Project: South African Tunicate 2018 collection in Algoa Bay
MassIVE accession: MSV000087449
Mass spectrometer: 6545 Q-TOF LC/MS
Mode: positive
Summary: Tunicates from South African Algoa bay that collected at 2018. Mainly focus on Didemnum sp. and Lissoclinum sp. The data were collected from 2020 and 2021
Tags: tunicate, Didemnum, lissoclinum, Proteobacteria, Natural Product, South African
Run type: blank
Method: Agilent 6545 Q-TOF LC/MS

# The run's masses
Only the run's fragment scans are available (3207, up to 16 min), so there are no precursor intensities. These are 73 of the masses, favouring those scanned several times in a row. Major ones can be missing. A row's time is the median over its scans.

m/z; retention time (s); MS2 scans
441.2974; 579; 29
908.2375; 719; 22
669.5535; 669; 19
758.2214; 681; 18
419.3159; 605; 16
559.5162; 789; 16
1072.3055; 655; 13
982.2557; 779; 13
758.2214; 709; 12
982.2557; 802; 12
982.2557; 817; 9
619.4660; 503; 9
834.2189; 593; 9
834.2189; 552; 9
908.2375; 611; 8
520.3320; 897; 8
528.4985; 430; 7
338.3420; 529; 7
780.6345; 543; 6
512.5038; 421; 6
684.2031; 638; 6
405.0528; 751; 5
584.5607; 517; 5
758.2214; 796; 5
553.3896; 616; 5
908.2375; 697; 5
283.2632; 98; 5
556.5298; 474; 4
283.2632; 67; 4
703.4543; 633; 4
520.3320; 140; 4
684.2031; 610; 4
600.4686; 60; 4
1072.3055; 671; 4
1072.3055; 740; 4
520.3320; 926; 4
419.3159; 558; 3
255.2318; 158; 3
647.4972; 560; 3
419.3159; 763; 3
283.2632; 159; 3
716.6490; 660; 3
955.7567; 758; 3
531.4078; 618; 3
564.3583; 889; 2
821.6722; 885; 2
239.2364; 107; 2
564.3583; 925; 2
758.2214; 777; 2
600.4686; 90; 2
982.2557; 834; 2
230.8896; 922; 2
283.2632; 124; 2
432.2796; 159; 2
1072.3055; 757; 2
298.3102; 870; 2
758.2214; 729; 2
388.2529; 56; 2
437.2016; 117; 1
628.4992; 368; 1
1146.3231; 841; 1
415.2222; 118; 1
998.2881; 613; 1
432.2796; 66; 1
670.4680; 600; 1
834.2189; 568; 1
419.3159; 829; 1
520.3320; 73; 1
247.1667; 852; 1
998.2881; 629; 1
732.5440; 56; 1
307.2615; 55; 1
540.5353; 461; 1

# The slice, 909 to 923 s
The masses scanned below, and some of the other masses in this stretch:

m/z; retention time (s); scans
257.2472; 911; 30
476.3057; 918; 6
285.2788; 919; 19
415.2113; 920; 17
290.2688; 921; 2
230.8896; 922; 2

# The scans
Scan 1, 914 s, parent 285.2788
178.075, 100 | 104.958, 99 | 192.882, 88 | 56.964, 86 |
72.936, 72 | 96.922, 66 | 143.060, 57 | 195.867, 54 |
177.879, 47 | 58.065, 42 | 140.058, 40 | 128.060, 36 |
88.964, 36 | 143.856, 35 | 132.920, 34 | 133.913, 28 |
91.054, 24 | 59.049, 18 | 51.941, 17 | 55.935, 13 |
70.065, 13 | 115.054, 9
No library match. No formula scored well. Small ions: 70.065 C4H8N+, 59.049 C3H7O+, 58.065 C3H8N+.

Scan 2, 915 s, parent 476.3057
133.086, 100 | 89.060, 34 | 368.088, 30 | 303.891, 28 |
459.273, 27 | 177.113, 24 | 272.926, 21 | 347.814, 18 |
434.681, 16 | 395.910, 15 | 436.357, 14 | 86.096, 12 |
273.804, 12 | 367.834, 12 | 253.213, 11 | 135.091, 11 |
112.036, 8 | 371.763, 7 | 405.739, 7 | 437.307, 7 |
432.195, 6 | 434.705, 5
[M+NH4]+ of C20H42O11, probably decaethylene glycol, OCCOCCOCCOCCOCCOCCOCCOCCOCCOCCO.

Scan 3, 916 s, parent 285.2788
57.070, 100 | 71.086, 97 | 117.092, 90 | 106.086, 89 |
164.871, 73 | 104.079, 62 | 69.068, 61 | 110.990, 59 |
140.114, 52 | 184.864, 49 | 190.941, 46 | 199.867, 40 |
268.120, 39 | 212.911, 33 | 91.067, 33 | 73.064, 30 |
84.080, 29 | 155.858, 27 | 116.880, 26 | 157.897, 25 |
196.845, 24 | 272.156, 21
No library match. No formula scored well. Small ions: 84.080 C5H10N+, 57.070 C4H9+.

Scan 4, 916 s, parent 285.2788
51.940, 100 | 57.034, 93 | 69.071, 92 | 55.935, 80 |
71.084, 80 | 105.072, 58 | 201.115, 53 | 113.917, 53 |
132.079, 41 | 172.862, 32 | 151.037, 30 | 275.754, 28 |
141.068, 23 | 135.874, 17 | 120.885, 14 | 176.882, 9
Likely formula C18H36O2 ([M+H]+, ion C18H37O2+). Some main peaks are unassigned, so the spectrum may be mixed.

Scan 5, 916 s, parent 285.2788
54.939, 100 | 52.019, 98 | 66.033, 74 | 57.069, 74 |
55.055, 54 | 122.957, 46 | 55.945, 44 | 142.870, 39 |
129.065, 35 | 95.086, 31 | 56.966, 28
Likely formula C18H36O2 ([M+H]+, ion C18H37O2+). Some main peaks are unassigned, so the spectrum may be mixed.

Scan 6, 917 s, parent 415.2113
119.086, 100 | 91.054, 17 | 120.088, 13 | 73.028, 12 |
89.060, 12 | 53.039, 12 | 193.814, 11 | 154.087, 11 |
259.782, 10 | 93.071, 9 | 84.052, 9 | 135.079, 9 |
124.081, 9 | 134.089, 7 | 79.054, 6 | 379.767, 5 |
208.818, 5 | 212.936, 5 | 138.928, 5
Likely formula C24H30O6 ([M+H]+, ion C24H31O6+). Confidence 0.77.
Ranked candidates for C24H30O6 [M+H]+: Austinoneol, C=C1C2(C)CC3=C(C)C4(C=CC(=O)OC4(C)C)CCC3(C)C1(C(=O)OC)C(=O)C2O (13%); CCc1ccc(C2OC3COC(c4ccc(CC)cc4)OC3C(C(O)CO)O2)cc1 (3%); something else (84%)
Assigned peaks: 53.039: C4H5+; 73.028: C3H5O2+; 79.054: C6H7+; 91.054: C7H7+; 119.086: C9H11+

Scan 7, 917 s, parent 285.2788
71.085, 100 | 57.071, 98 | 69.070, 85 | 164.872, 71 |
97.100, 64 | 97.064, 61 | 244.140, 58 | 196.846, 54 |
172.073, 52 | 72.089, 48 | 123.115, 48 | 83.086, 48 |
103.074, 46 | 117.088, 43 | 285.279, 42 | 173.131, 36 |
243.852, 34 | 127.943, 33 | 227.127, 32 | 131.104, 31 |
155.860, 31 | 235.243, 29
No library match. No formula scored well. Small ions: 97.100 C7H13+, 83.086 C6H11+, 71.085 C5H11+, 69.070 C5H9+.

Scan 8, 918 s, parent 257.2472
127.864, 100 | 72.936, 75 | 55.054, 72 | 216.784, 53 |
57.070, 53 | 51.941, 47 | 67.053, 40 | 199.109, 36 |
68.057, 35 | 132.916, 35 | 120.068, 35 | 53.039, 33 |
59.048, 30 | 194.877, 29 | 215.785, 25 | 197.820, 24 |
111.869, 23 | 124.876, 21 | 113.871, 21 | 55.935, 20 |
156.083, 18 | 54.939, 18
Tentative composition C16H33O2+. Some main peaks are unassigned, so the spectrum may be mixed.

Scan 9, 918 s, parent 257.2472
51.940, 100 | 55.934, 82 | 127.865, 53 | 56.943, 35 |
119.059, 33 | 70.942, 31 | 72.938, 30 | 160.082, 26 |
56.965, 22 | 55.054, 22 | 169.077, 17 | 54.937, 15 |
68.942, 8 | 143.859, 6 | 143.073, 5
Tentative composition C16H33O2+. This scan alone may not settle the call. Some main peaks are unassigned, so the spectrum may be mixed.

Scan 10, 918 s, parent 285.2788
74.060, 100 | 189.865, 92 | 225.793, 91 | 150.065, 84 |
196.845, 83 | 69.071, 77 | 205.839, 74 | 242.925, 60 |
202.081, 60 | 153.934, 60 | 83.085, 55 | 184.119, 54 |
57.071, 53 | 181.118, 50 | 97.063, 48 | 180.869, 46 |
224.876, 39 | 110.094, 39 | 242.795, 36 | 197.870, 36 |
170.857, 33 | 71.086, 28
Tentative composition C18H37O2+. Some main peaks are unassigned, so the spectrum may be mixed.

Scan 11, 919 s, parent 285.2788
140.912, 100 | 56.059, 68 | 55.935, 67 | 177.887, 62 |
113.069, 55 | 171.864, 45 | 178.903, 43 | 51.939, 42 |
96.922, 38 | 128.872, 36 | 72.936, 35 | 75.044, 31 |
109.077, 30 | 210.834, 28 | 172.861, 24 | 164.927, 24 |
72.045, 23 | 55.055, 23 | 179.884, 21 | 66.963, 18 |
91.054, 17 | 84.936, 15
Tentative composition C18H37O2+. Some main peaks are unassigned, so the spectrum may be mixed.

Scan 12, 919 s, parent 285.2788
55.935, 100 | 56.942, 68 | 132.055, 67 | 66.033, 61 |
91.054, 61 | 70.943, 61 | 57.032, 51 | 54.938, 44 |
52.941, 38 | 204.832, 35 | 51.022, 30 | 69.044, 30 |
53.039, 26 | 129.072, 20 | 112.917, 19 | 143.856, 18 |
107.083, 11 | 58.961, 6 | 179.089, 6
The ion is C18H37O2+. This scan alone may not settle the call. Some main peaks are unassigned, so the spectrum may be mixed.

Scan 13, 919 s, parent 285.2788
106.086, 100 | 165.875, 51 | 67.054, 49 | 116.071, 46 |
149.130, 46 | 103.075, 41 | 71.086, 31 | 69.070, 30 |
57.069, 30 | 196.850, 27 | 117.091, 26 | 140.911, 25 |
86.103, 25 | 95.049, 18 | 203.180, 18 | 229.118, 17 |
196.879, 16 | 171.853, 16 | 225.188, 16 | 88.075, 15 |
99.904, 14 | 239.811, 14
Likely formula C18H36O2 ([M+H]+, ion C18H37O2+). Some main peaks are unassigned, so the spectrum may be mixed.

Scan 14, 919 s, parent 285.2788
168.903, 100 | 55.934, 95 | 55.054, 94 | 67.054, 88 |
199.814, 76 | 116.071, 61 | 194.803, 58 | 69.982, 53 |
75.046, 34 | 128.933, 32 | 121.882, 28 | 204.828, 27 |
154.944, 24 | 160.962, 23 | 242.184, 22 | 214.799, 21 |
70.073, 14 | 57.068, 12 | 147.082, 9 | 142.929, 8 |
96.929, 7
Tentative composition C18H37O2+. Some main peaks are unassigned, so the spectrum may be mixed.

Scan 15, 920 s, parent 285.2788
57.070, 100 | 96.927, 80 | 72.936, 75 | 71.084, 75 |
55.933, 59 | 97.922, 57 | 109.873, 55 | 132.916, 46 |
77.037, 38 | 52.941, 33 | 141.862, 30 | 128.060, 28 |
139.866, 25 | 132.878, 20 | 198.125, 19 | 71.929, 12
Likely formula C18H36O2 ([M+H]+, ion C18H37O2+). Some main peaks are unassigned, so the spectrum may be mixed.

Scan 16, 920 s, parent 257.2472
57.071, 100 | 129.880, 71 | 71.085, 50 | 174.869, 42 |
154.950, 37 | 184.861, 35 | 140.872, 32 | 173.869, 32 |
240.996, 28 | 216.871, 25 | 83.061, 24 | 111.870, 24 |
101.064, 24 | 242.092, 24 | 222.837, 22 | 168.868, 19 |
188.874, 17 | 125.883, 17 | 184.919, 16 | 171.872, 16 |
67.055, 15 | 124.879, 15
Tentative composition C16H33O2+. Some main peaks are unassigned, so the spectrum may be mixed.

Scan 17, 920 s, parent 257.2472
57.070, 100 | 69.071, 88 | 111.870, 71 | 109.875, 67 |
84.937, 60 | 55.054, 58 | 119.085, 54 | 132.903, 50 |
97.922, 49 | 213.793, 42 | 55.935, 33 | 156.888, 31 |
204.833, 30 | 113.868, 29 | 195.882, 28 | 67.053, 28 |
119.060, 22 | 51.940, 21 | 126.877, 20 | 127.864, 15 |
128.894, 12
Likely formula C16H32O2 ([M+H]+, ion C16H33O2+). Some main peaks are unassigned, so the spectrum may be mixed.

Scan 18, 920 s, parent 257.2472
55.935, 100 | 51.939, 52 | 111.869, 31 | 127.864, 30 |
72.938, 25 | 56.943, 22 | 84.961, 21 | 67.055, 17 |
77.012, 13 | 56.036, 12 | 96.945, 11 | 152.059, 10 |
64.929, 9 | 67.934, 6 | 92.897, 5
Tentative composition C16H33O2+. This scan alone may not settle the call. Some main peaks are unassigned, so the spectrum may be mixed.

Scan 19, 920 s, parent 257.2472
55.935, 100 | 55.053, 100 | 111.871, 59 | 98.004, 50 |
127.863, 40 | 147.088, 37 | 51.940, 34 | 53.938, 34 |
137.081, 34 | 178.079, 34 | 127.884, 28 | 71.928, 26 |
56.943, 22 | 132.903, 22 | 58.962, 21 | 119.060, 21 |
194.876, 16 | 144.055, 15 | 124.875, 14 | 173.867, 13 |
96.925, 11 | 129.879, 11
Tentative composition C16H33O2+. Some main peaks are unassigned, so the spectrum may be mixed.

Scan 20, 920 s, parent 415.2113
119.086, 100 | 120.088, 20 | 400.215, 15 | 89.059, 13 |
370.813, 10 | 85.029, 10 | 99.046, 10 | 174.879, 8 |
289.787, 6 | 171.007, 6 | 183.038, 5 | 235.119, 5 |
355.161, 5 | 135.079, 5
Likely formula C24H30O6 ([M+H]+, ion C24H31O6+). Confidence 0.76.
Assigned peaks: 119.086: C9H11+; 235.119: C10H19O6+

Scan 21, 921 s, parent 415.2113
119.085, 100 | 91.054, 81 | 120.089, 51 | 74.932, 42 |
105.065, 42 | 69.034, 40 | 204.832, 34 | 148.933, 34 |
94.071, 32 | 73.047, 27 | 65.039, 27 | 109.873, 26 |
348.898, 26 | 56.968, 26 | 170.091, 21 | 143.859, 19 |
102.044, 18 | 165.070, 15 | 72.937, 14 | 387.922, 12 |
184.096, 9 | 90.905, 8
Tentative composition C24H31O6+. Some main peaks are unassigned, so the spectrum may be mixed.

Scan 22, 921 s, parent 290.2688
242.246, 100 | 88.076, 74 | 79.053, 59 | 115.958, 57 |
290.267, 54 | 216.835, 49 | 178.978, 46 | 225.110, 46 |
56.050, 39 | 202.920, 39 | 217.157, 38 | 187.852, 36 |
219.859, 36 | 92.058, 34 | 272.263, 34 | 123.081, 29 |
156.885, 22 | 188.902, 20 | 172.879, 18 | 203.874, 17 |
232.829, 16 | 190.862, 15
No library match. No formula scored well. Small ions: 88.076 C4H10NO+, 56.050 C3H6N+.

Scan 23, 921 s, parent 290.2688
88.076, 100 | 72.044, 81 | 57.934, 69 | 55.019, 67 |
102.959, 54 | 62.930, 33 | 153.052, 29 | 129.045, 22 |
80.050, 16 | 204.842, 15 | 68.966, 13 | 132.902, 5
Likely formula C16H35NO3 ([M+H]+, ion C16H36NO3+). Confidence 0.71.
Ranked candidates for C16H32O3 [M+NH4]+: 16-hydroxypalmitic acid, O=C(O)CCCCCCCCCCCCCCCO (15%); something else (85%)
Assigned peaks: 55.019: C3H3O+; 72.044: C3H6NO+; 80.050: C5H6N+; 88.076: C4H10NO+

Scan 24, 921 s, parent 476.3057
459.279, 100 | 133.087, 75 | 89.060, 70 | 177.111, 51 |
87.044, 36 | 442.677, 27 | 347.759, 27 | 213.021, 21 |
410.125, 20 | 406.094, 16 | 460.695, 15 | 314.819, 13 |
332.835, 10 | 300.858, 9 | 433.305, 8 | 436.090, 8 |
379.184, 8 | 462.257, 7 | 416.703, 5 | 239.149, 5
[M+NH4]+ of C20H42O11, probably decaethylene glycol, OCCOCCOCCOCCOCCOCCOCCOCCOCCOCCO. Confidence 0.85. Likely class: Organooxygen compounds.
Ranked candidates for C20H42O11 [M+NH4]+: decaethylene glycol, OCCOCCOCCOCCOCCOCCOCCOCCOCCOCCO (85%); something else (15%)
Assigned peaks: 87.044: C4H7O2+; 89.060: C4H9O2+ (piece *CCOCCO); 133.087: C6H13O3+ (piece *CCOCCOCCO); 239.149: C10H23O6+ (piece *OCCOCCOCCOCCOCCO); 459.279: C20H43O11+ (NH3 lost)

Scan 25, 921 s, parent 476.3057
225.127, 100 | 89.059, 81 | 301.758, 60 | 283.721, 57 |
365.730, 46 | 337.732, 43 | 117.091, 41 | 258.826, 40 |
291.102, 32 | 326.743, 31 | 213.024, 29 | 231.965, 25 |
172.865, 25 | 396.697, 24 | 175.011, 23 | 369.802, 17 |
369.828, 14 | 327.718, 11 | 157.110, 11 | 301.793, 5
Tentative composition C20H46NO11+. This scan alone may not settle the call. Some main peaks are unassigned, so the spectrum may be mixed.

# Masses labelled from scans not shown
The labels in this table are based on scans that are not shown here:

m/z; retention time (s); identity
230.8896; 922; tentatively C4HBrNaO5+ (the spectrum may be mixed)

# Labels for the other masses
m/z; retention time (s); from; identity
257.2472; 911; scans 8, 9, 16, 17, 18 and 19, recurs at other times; probably C16H32O2 [M+H]+ (the spectrum may be mixed) (perhaps background, or a peak's tail)
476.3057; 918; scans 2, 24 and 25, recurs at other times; likely decaethylene glycol, C20H42O11 [M+NH4]+, usually a lab contaminant (perhaps background, or a peak's tail)
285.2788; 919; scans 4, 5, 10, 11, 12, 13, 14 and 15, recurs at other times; probably C18H36O2 [M+H]+ (the spectrum may be mixed) (perhaps background, or a peak's tail)
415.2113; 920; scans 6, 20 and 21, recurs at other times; probably C24H30O6 [M+H]+ (perhaps background, or a peak's tail)
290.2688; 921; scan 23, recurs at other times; probably C16H35NO3 [M+H]+ (perhaps background, or a peak's tail)